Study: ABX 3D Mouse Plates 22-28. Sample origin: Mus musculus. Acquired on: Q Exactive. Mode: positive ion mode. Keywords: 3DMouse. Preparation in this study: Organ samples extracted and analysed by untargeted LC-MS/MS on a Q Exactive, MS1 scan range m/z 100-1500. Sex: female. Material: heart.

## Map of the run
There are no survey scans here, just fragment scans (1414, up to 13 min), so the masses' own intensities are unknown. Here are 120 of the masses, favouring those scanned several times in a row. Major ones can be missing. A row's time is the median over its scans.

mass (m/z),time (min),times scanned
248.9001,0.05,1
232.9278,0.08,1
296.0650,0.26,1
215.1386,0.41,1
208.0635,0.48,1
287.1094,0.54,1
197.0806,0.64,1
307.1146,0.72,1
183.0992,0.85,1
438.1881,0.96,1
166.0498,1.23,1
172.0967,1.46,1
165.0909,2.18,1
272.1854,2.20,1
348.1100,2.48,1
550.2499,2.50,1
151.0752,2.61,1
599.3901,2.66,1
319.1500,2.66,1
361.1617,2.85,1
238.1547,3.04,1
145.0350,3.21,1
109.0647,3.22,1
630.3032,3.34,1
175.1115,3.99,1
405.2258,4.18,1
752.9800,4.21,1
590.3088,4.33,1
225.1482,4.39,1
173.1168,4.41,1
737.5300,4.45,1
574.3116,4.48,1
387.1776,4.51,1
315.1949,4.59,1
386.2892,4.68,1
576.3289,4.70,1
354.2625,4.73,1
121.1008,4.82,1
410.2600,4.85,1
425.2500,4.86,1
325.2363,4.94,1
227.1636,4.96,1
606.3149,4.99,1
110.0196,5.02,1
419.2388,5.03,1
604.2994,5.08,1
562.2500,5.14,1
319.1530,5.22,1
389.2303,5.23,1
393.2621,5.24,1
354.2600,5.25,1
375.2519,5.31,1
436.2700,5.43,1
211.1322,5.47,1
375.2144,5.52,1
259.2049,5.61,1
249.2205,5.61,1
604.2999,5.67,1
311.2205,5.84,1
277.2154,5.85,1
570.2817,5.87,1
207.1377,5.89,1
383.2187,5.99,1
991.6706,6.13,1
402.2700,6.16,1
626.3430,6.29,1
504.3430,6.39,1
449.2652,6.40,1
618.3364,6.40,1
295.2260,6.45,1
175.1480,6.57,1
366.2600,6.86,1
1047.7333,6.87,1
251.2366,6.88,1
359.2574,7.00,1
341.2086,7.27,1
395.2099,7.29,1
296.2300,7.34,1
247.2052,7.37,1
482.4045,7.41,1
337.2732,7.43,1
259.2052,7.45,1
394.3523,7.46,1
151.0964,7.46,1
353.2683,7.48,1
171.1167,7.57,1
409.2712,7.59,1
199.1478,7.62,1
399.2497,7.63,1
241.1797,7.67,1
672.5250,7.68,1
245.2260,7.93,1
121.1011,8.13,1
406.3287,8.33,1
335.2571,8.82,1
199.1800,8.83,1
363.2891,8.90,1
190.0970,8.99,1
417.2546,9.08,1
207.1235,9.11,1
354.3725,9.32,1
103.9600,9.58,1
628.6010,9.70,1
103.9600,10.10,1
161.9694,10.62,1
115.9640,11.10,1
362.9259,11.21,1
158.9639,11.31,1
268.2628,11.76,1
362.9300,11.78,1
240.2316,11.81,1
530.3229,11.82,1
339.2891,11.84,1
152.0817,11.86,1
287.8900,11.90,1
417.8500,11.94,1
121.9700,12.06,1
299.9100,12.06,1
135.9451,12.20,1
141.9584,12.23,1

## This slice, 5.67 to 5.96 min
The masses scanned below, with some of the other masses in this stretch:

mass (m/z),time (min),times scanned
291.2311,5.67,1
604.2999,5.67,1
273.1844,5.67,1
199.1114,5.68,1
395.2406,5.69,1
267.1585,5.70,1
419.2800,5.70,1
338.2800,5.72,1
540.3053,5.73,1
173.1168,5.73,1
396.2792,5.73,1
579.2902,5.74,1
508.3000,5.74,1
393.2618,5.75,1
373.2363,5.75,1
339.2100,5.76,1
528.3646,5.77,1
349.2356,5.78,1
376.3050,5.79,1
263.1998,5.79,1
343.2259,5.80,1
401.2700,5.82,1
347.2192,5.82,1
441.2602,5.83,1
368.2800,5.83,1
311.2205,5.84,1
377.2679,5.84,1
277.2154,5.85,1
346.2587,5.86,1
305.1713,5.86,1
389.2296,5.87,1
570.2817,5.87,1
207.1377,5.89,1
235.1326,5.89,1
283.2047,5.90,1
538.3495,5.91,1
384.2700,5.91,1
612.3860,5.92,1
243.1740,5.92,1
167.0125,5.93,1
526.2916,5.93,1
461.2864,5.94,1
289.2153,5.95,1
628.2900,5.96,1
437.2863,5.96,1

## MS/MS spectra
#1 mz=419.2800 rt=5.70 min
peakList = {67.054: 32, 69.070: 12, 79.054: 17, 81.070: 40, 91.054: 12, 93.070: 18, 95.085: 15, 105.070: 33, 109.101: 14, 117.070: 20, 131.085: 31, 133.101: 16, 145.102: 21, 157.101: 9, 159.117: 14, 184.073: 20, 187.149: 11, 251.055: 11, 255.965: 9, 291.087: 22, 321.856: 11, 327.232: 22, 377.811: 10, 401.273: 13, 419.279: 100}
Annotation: Tentative formulas, best first: C25H39O5+ 0.67. If C25H39O5+: assigned ions: 327.232 C22H31O2+, 187.149 C14H19+, 159.117 C12H15+, 157.101 C12H13+, 145.102 C11H13+, 133.101 C10H13+, 131.085 C10H11+, 117.070 C9H9+, 109.101 C8H13+, 105.070 C8H9+, 95.085 C7H11+, 93.070 C7H9+, 91.054 C7H7+, 81.070 C6H9+, 79.054 C6H7+, 69.070 C5H9+, 67.054 C5H7+. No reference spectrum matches.

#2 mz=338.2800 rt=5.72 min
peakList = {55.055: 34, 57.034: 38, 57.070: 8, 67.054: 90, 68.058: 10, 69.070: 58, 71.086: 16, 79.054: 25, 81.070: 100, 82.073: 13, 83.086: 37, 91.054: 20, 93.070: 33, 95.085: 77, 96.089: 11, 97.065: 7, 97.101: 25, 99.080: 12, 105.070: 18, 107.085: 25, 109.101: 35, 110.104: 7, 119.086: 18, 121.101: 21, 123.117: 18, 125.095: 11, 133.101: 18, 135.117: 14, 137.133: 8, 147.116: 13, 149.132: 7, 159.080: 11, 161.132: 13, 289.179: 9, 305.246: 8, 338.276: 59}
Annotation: Tentative formulas, best first: C19H36N3O2+ 0.51. The first would be C19H35N3O2 as [M+H]+. If C19H36N3O2+: assigned ions: 161.132 C12H17+, 159.080 C11H11O+, 149.132 C11H17+, 147.116 C11H15+, 137.133 C10H17+, 135.117 C10H15+, 133.101 C10H13+, 125.095 C8H13O+, 123.117 C9H15+, 121.101 C9H13+, 119.086 C9H11+, 109.101 C8H13+, 107.085 C8H11+, 105.070 C8H9+, 99.080 C6H11O+, 97.101 C7H13+, 97.065 C6H9O+, 95.085 C7H11+, 93.070 C7H9+, 91.054 C7H7+, 83.086 C6H11+, 81.070 C6H9+, 79.054 C6H7+, 71.086 C5H11+, 69.070 C5H9+, 67.054 C5H7+, 57.070 C4H9+, 57.034 C3H5O+, 55.055 C4H7+. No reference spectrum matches.

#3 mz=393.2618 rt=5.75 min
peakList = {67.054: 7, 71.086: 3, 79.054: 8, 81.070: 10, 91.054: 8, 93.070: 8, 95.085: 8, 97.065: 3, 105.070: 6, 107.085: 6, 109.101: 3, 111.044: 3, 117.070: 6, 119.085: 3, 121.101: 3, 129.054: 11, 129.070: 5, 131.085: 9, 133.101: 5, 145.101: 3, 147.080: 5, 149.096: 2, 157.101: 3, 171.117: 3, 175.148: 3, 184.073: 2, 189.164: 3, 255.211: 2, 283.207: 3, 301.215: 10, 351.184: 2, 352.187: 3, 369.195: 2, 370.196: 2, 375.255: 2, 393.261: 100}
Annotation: Ion formula C23H37O5+; adduct and structure open. Confidence 1.00.
Peaks:
m/z 67.054 C5H7+
m/z 71.086 C5H11+
m/z 79.054 C6H7+
m/z 81.070 C6H9+
m/z 91.054 C7H7+
m/z 93.070 C7H9+
m/z 95.085 C7H11+
m/z 97.065 C6H9O+
m/z 105.070 C8H9+
m/z 107.085 C8H11+
m/z 109.101 C8H13+
m/z 111.044 C6H7O2+
m/z 117.070 C9H9+
m/z 119.085 C9H11+
m/z 121.101 C9H13+
m/z 129.054 C6H9O3+
m/z 129.070 C10H9+
m/z 131.085 C10H11+
m/z 133.101 C10H13+
m/z 145.101 C11H13+
m/z 147.080 C10H11O+
m/z 149.096 C10H13O+
m/z 157.101 C12H13+
m/z 171.117 C13H15+
m/z 175.148 C13H19+
m/z 189.164 C14H21+
m/z 255.211 C19H27+
m/z 301.215 C20H29O2+ loss of C3H8O3
m/z 393.261 C23H37O5+ (precursor)

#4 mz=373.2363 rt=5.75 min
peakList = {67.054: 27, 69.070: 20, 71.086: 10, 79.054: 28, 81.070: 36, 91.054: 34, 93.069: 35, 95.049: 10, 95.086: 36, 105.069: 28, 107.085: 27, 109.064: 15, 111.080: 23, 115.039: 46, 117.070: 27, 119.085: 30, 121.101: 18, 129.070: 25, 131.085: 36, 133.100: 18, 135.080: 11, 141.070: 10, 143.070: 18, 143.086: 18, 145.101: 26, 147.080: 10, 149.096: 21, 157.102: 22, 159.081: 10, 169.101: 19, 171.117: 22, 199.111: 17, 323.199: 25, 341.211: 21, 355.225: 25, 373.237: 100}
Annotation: Ion formula C23H33O4+; adduct and structure open. Confidence 1.00.
Peaks:
m/z 67.054 C5H7+
m/z 69.070 C5H9+
m/z 71.086 C5H11+
m/z 79.054 C6H7+
m/z 81.070 C6H9+
m/z 91.054 C7H7+
m/z 93.069 C7H9+
m/z 95.049 C6H7O+
m/z 95.086 C7H11+
m/z 105.069 C8H9+
m/z 107.085 C8H11+
m/z 109.064 C7H9O+
m/z 111.080 C7H11O+
m/z 115.039 C5H7O3+
m/z 117.070 C9H9+
m/z 119.085 C9H11+
m/z 121.101 C9H13+
m/z 129.070 C10H9+
m/z 131.085 C10H11+
m/z 133.100 C10H13+
m/z 135.080 C9H11O+
m/z 141.070 C11H9+
m/z 143.070 C7H11O3+
m/z 143.086 C11H11+
m/z 145.101 C11H13+
m/z 147.080 C10H11O+
m/z 149.096 C10H13O+
m/z 157.102 C12H13+
m/z 159.081 C11H11O+
m/z 169.101 C13H13+
m/z 171.117 C13H15+
m/z 199.111 C14H15O+
m/z 341.211 C22H29O3+ loss of CH4O
m/z 373.237 C23H33O4+ (precursor)

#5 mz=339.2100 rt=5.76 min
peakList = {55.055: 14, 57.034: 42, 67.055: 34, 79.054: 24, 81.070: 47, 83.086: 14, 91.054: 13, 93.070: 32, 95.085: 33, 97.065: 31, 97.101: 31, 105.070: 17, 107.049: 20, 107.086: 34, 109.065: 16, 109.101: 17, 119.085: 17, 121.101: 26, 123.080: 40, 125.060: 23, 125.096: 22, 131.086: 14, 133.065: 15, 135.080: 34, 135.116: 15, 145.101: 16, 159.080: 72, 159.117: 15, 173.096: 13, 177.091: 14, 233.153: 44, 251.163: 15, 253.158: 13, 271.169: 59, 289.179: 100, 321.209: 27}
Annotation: By mass alone: 159.117 C12H15+, 145.101 C11H13+, 135.116 C10H15+, 135.080 C9H11O+, 131.086 C10H11+, 125.096 C8H13O+, 125.060 C7H9O2+, 123.080 C8H11O+, 121.101 C9H13+, 119.085 C9H11+, 109.101 C8H13+, 109.065 C7H9O+, 107.086 C8H11+, 107.049 C7H7O+, 105.070 C8H9+, 97.101 C7H13+, 97.065 C6H9O+, 95.085 C7H11+, 93.070 C7H9+, 91.054 C7H7+, 83.086 C6H11+, 81.070 C6H9+, 79.054 C6H7+, 67.055 C5H7+, 57.034 C3H5O+, 55.055 C4H7+. Formula: undetermined. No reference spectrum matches.

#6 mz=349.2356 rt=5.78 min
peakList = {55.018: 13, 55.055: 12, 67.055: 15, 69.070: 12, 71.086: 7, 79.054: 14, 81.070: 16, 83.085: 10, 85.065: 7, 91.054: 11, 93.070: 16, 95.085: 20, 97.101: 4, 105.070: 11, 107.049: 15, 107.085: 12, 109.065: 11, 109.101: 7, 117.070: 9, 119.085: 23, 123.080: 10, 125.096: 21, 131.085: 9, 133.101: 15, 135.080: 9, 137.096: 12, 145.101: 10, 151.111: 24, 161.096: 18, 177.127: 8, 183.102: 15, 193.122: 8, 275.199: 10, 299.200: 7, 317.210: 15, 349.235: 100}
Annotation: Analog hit: FA 18:3;O2 | [M+H-H2O]+ | delta +56.0262 | +C3H4O. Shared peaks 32, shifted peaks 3. Ion formula C21H33O4+. The link is tentative.
Peaks:
m/z 55.018 C3H3O+
m/z 55.055 C4H7+
m/z 67.055 C5H7+
m/z 69.070 C5H9+
m/z 79.054 C6H7+
m/z 81.070 C6H9+
m/z 83.085 C6H11+
m/z 85.065 C5H9O+
m/z 91.054 C7H7+
m/z 93.070 C7H9+
m/z 95.085 C7H11+
m/z 97.101 C7H13+
m/z 105.070 C8H9+
m/z 107.049 C7H7O+
m/z 107.085 C8H11+
m/z 109.065 C7H9O+
m/z 109.101 C8H13+
m/z 117.070 C9H9+
m/z 119.085 C9H11+
m/z 123.080 C8H11O+
m/z 125.096 C8H13O+
m/z 131.085 C10H11+
m/z 133.101 C10H13+
m/z 135.080 C9H11O+
m/z 137.096 C9H13O+
m/z 145.101 C11H13+
m/z 151.111 C10H15O+
m/z 161.096 C11H13O+
m/z 177.127 C12H17O+
m/z 193.122 C12H17O2+
m/z 349.235 C21H33O4+ (precursor)

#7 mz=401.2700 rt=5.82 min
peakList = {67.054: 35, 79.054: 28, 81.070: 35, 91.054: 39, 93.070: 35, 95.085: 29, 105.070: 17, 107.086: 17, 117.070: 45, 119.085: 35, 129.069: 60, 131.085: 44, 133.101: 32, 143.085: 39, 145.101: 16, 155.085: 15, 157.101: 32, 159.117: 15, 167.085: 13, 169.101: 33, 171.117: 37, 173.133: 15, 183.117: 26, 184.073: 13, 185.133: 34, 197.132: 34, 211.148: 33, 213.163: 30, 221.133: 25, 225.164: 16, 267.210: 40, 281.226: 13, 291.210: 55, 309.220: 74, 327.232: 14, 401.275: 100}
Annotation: By mass alone: 173.133 C13H17+, 171.117 C13H15+, 169.101 C13H13+, 159.117 C12H15+, 157.101 C12H13+, 155.085 C12H11+, 145.101 C11H13+, 143.085 C11H11+, 133.101 C10H13+, 131.085 C10H11+, 129.069 C10H9+, 119.085 C9H11+, 117.070 C9H9+, 107.086 C8H11+, 105.070 C8H9+, 95.085 C7H11+, 93.070 C7H9+, 91.054 C7H7+, 81.070 C6H9+, 79.054 C6H7+, 67.054 C5H7+. Commonly read as 91.054 (benzyl or tropylium), though other structures fit. Tentative formulas, best first: C26H33N4+ 0.12. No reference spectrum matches.

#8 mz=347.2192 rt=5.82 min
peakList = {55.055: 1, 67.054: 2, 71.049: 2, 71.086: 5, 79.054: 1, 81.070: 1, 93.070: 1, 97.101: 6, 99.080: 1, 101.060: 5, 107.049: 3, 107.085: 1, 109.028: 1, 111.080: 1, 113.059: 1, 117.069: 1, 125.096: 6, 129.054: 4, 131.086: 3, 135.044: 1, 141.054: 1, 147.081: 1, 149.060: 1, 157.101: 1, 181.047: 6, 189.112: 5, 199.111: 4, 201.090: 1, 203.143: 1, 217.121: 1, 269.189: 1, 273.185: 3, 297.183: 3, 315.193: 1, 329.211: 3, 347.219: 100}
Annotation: Ion formula C19H32NaO4+; adduct and structure open. Another ion of the same compound would help confirm this. Confidence 0.90.
Peaks:
m/z 55.055 C4H7+
m/z 67.054 C5H7+
m/z 71.049 C4H7O+
m/z 71.086 C5H11+
m/z 79.054 C6H7+
m/z 81.070 C6H9+
m/z 93.070 C7H9+
m/z 97.101 C7H13+
m/z 99.080 C6H11O+
m/z 101.060 C5H9O2+
m/z 107.049 C7H7O+
m/z 107.085 C8H11+
m/z 109.028 C6H5O2+
m/z 111.080 C7H11O+
m/z 113.059 C6H9O2+
m/z 117.069 C9H9+
m/z 125.096 C8H13O+
m/z 129.054 C6H9O3+
m/z 131.086 C10H11+
m/z 135.044 C8H7O2+
m/z 141.054 C7H9O3+
m/z 147.081 C10H11O+
m/z 149.060 C9H9O2+
m/z 157.101 C12H13+
m/z 181.047 C7H10NaO4+
m/z 189.112 C9H17O4+
m/z 203.143 C14H19O+
m/z 269.189 C19H25O+
m/z 273.185 C18H25O2+
m/z 315.193 C18H28NaO3+ loss of CH4O
m/z 347.219 C19H32NaO4+ (precursor)

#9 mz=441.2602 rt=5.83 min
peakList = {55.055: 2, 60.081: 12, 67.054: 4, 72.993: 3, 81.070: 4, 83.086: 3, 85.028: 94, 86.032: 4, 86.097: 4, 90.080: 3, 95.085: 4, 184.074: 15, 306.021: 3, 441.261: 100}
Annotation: Ion formula probably C25H38NaO5+. A better scan would help confirm this. Confidence 0.75.
Peaks:
m/z 81.070 C6H9+
m/z 85.028 C4H5O2+
m/z 95.085 C7H11+
m/z 441.261 C25H38NaO5+ (precursor)

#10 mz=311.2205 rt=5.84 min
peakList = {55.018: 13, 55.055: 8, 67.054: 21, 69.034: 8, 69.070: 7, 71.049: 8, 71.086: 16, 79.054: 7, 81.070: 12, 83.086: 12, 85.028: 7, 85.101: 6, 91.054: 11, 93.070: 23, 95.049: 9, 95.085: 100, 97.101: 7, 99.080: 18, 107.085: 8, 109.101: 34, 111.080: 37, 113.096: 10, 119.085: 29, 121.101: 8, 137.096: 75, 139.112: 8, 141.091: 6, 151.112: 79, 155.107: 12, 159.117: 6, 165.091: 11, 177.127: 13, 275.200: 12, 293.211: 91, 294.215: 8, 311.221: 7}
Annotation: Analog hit: FA 18:1;O2 | [M+H-H2O]+ | delta +13.9793 | +O -H2. (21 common, 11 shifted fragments) Ion formula C18H31O4+. Treat the relationship as a lead only.
Peaks:
m/z 55.055 C4H7+
m/z 67.054 C5H7+
m/z 69.034 C4H5O+
m/z 69.070 C5H9+
m/z 71.049 C4H7O+
m/z 71.086 C5H11+
m/z 79.054 C6H7+
m/z 81.070 C6H9+
m/z 83.086 C6H11+
m/z 85.101 C6H13+
m/z 91.054 C7H7+
m/z 93.070 C7H9+
m/z 95.049 C6H7O+
m/z 95.085 C7H11+
m/z 97.101 C7H13+
m/z 99.080 C6H11O+
m/z 107.085 C8H11+
m/z 109.101 C8H13+
m/z 111.080 C7H11O+
m/z 113.096 C7H13O+
m/z 119.085 C9H11+
m/z 121.101 C9H13+
m/z 137.096 C9H13O+
m/z 151.112 C10H15O+
m/z 159.117 C12H15+
m/z 165.091 C10H13O2+
m/z 177.127 C12H17O+
m/z 275.200 C18H27O2+ loss of 2 H2O
m/z 293.211 C18H29O3+ loss of H2O
m/z 311.221 C18H31O4+ (precursor)

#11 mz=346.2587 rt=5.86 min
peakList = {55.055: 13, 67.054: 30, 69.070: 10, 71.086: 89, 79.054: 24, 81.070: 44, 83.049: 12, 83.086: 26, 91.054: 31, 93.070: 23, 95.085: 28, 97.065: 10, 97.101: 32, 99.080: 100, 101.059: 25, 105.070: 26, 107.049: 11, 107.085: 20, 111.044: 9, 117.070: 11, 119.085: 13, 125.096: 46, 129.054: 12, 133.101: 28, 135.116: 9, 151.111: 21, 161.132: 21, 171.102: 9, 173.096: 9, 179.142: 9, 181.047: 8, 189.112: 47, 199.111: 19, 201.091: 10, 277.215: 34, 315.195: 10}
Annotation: Ion formula C18H36NO5+; adduct and structure open. Confidence 0.91.
Peaks:
m/z 55.055 C4H7+
m/z 67.054 C5H7+
m/z 69.070 C5H9+
m/z 71.086 C5H11+
m/z 79.054 C6H7+
m/z 81.070 C6H9+
m/z 83.049 C5H7O+
m/z 83.086 C6H11+
m/z 91.054 C7H7+
m/z 93.070 C7H9+
m/z 95.085 C7H11+
m/z 97.065 C6H9O+
m/z 97.101 C7H13+
m/z 99.080 C6H11O+
m/z 101.059 C5H9O2+
m/z 105.070 C8H9+
m/z 107.049 C7H7O+
m/z 107.085 C8H11+
m/z 111.044 C6H7O2+
m/z 117.070 C9H9+
m/z 119.085 C9H11+
m/z 125.096 C8H13O+
m/z 129.054 C6H9O3+
m/z 133.101 C10H13+
m/z 135.116 C10H15+
m/z 151.111 C10H15O+
m/z 161.132 C12H17+
m/z 171.102 C9H15O3+
m/z 173.096 C12H13O+
m/z 179.142 C12H19O+
m/z 189.112 C9H17O4+

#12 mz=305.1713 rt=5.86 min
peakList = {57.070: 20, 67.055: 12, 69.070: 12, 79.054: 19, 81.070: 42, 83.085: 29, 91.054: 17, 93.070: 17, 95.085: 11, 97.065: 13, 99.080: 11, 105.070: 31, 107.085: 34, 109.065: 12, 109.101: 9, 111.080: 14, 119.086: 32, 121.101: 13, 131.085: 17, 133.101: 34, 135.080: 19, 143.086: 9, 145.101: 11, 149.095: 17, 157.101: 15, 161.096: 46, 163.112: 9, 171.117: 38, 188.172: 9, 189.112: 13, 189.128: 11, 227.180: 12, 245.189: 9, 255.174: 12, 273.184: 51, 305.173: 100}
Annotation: C16H26NaO4+; most likely C16H26O4 as [M+Na]+. No structure assigned. Confidence 0.79.
Peaks:
m/z 57.070 C4H9+
m/z 67.055 C5H7+
m/z 69.070 C5H9+
m/z 79.054 C6H7+
m/z 81.070 C6H9+
m/z 83.085 C6H11+
m/z 91.054 C7H7+
m/z 93.070 C7H9+
m/z 95.085 C7H11+
m/z 97.065 C6H9O+
m/z 99.080 C6H11O+
m/z 105.070 C8H9+
m/z 107.085 C8H11+
m/z 109.065 C7H9O+
m/z 109.101 C8H13+
m/z 111.080 C7H11O+
m/z 119.086 C9H11+
m/z 121.101 C9H13+
m/z 131.085 C10H11+
m/z 133.101 C10H13+
m/z 135.080 C9H11O+
m/z 143.086 C11H11+
m/z 145.101 C11H13+
m/z 149.095 C10H13O+
m/z 157.101 C12H13+
m/z 161.096 C11H13O+
m/z 163.112 C11H15O+
m/z 171.117 C13H15+
m/z 189.112 C9H17O4+
m/z 189.128 C13H17O+
m/z 305.173 C16H26NaO4+ (precursor)

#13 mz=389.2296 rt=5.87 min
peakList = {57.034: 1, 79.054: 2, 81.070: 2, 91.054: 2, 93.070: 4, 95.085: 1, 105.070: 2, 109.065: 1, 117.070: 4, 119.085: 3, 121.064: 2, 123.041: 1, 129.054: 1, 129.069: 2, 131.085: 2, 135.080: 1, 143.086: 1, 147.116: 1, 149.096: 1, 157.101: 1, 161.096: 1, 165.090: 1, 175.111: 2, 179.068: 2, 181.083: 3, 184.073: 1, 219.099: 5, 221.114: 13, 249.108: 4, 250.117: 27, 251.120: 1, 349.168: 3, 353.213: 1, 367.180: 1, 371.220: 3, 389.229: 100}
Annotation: Tentatively the lipid FA 20:4;O3 methyl ester (C21H34O5, [M+Na]+). Confidence 0.54.
Peaks:
m/z 57.034 C3H5O+
m/z 79.054 C6H7+
m/z 81.070 C6H9+
m/z 91.054 C7H7+
m/z 93.070 C7H9+
m/z 95.085 C7H11+
m/z 105.070 C8H9+
m/z 117.070 C9H9+
m/z 119.085 C9H11+
m/z 121.064 C8H9O+
m/z 129.054 C6H9O3+
m/z 129.069 C10H9+
m/z 131.085 C10H11+
m/z 135.080 C9H11O+
m/z 147.116 C11H15+
m/z 175.111 C12H15O+
m/z 179.068 C8H12NaO3+
m/z 181.083 C8H14NaO3+
m/z 219.099 C11H16NaO3+
m/z 221.114 C11H18NaO3+
m/z 371.220 C21H32NaO4+ loss of H2O
m/z 389.229 C21H34NaO5+ (precursor)

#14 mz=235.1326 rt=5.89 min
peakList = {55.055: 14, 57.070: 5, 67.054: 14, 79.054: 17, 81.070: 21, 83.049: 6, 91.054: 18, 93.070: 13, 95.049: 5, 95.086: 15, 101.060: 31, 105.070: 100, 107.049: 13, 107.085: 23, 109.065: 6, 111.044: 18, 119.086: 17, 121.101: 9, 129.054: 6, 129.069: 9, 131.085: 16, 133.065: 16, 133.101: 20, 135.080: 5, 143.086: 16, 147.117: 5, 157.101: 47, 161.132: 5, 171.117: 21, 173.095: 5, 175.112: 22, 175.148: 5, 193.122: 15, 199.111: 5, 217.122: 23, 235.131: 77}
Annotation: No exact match. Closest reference: 12,15-dihydroxy-7-methyl-8-oxabicyclo[11.3.0]hexadeca-2,10-dien-9-one, CC1CCCC=CC2CC(O)CC2C(O)C=CC(=O)O1 ([M+H-H2O]+ 263.1642), shifted by -28.0313 (-C2H4). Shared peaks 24, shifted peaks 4. That gives C14H19O3+. The formula is firmer than the structure.
Peaks:
m/z 55.055 C4H7+
m/z 67.054 C5H7+
m/z 79.054 C6H7+
m/z 81.070 C6H9+
m/z 83.049 C5H7O+
m/z 91.054 C7H7+
m/z 93.070 C7H9+
m/z 95.049 C6H7O+
m/z 95.086 C7H11+
m/z 105.070 C8H9+
m/z 107.049 C7H7O+
m/z 107.085 C8H11+
m/z 119.086 C9H11+
m/z 121.101 C9H13+
m/z 129.069 C10H9+
m/z 131.085 C10H11+
m/z 133.065 C9H9O+
m/z 133.101 C10H13+
m/z 135.080 C9H11O+
m/z 143.086 C11H11+ loss of C3H8O3
m/z 147.117 C11H15+ loss of C3H4O3
m/z 157.101 C12H13+ loss of C2H6O3
m/z 171.117 C13H15+ loss of CH2O2 + H2O
m/z 199.111 C14H15O+ loss of 2 H2O
m/z 217.122 C14H17O2+ loss of H2O
m/z 235.131 C14H19O3+ (precursor)

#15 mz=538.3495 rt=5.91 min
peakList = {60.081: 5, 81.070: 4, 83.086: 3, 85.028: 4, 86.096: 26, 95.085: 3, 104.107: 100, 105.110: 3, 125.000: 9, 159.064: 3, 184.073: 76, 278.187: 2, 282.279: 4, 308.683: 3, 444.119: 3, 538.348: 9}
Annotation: Likely the lipid LPC 18:1;O (C26H52NO8P, [M+H]+). Confidence 0.90.
Peaks:
m/z 60.081 C3H10N+
m/z 81.070 C6H9+
m/z 85.028 C4H5O2+
m/z 86.096 C5H12N+
m/z 104.107 C5H14NO+
m/z 125.000 C2H6O4P+
m/z 184.073 C5H15NO4P+
m/z 538.348 C26H53NO8P+ (precursor)

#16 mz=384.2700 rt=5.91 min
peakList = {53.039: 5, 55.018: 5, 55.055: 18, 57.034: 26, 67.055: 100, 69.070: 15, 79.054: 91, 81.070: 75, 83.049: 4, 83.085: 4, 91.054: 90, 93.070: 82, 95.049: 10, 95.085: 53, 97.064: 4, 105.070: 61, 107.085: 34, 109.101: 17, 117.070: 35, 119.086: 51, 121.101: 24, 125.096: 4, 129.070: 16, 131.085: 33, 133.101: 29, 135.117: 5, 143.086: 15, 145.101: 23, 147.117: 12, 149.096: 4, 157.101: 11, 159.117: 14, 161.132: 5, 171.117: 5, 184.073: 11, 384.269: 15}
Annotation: By mass alone: 171.117 C13H15+, 159.117 C12H15+, 157.101 C12H13+, 147.117 C11H15+, 145.101 C11H13+, 143.086 C11H11+, 135.117 C10H15+, 133.101 C10H13+, 131.085 C10H11+, 129.070 C10H9+, 121.101 C9H13+, 119.086 C9H11+, 117.070 C9H9+, 109.101 C8H13+, 107.085 C8H11+, 105.070 C8H9+, 95.085 C7H11+, 95.049 C6H7O+, 93.070 C7H9+, 91.054 C7H7+, 81.070 C6H9+, 79.054 C6H7+, 69.070 C5H9+, 67.055 C5H7+, 57.034 C3H5O+, 55.055 C4H7+, 55.018 C3H3O+. Commonly read as 91.054 (benzyl or tropylium), though other structures fit. Formula: undetermined. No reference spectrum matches.

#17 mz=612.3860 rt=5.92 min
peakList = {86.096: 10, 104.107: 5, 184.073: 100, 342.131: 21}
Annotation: Tentative formulas, best first: C29H59NO10P+ 0.69; C34H55NNaO7+ 0.26. If C29H59NO10P+: peaks explained: 342.131 C12H25NO8P+, 184.073 C5H15NO4P+, 104.107 C5H14NO+, 86.096 C5H12N+. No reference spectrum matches.

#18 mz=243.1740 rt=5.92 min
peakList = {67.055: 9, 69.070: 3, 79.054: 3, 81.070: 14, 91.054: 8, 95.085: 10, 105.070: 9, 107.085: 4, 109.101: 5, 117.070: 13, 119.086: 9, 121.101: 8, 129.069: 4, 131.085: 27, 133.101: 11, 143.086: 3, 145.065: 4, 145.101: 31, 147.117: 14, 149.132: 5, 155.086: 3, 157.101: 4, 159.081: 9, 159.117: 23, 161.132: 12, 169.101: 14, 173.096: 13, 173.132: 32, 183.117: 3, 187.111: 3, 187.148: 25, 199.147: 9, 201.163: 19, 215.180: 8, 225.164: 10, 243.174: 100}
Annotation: Ion formula C17H23O+; adduct and structure open. Confidence 1.00.
Peaks:
m/z 67.055 C5H7+
m/z 69.070 C5H9+
m/z 79.054 C6H7+
m/z 81.070 C6H9+
m/z 91.054 C7H7+
m/z 95.085 C7H11+
m/z 105.070 C8H9+
m/z 107.085 C8H11+
m/z 109.101 C8H13+
m/z 117.070 C9H9+
m/z 119.086 C9H11+
m/z 121.101 C9H13+
m/z 129.069 C10H9+
m/z 131.085 C10H11+
m/z 133.101 C10H13+
m/z 143.086 C11H11+
m/z 145.065 C10H9O+ loss of C7H14
m/z 145.101 C11H13+ loss of C6H10O
m/z 147.117 C11H15+ loss of C6H8O
m/z 149.132 C11H17+ loss of C6H6O
m/z 155.086 C12H11+ loss of C5H12O
m/z 157.101 C12H13+ loss of C5H10O
m/z 159.081 C11H11O+ loss of C6H12
m/z 159.117 C12H15+ loss of C5H8O
m/z 161.132 C12H17+ loss of C5H6O
m/z 169.101 C13H13+ loss of C4H10O
m/z 173.096 C12H13O+ loss of C5H10
m/z 173.132 C13H17+ loss of C4H6O
m/z 183.117 C14H15+ loss of C3H8O
m/z 187.148 C14H19+ loss of C3H4O
m/z 199.147 C15H19+ loss of C2H4O
m/z 201.163 C15H21+ loss of C2H2O
m/z 215.180 C16H23+ loss of CO
m/z 225.164 C17H21+ loss of H2O
m/z 243.174 C17H23O+ (precursor)

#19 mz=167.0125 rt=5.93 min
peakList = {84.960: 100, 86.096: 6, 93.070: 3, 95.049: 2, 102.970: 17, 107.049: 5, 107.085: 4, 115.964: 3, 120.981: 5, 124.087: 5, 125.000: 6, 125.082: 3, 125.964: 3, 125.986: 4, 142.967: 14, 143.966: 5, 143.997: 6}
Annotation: Reads as calcium adduct ion (CaC5H7N2O2+). Confidence 0.86.

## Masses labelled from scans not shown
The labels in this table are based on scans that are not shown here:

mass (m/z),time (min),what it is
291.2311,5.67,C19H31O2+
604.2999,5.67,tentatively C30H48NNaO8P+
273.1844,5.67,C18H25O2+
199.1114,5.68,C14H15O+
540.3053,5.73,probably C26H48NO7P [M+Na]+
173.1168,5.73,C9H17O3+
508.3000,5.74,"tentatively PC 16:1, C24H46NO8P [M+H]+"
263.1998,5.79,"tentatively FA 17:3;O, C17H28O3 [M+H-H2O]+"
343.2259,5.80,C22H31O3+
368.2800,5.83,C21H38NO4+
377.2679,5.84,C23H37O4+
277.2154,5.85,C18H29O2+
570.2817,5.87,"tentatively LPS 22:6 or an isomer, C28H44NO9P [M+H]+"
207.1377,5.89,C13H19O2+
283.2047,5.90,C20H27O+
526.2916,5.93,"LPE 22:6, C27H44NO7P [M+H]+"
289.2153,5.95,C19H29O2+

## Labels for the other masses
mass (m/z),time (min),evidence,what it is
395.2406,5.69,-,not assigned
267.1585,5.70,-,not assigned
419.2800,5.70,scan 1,not assigned
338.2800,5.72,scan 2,not assigned
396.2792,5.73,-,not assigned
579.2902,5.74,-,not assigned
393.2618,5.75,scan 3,C23H37O5+
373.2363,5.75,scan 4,C23H33O4+
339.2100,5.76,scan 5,not assigned
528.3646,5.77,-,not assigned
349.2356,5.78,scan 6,C21H33O4+
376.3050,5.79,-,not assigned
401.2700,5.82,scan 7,not assigned
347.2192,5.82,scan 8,probably C19H32NaO4+
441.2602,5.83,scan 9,tentatively C25H38NaO5+
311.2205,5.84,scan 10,C18H31O4+
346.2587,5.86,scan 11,C18H36NO5+
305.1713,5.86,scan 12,probably C16H26O4 [M+Na]+
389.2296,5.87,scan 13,"tentatively FA 20:4;O3 methyl ester, C21H34O5 [M+Na]+"
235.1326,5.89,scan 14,C14H19O3+
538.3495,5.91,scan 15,"likely LPC 18:1;O, C26H52NO8P [M+H]+"
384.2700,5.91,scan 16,not assigned
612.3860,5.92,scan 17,not assigned
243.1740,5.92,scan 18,C17H23O+
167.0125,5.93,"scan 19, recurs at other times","probably a calcium adduct ion (perhaps background, or a peak's tail)"
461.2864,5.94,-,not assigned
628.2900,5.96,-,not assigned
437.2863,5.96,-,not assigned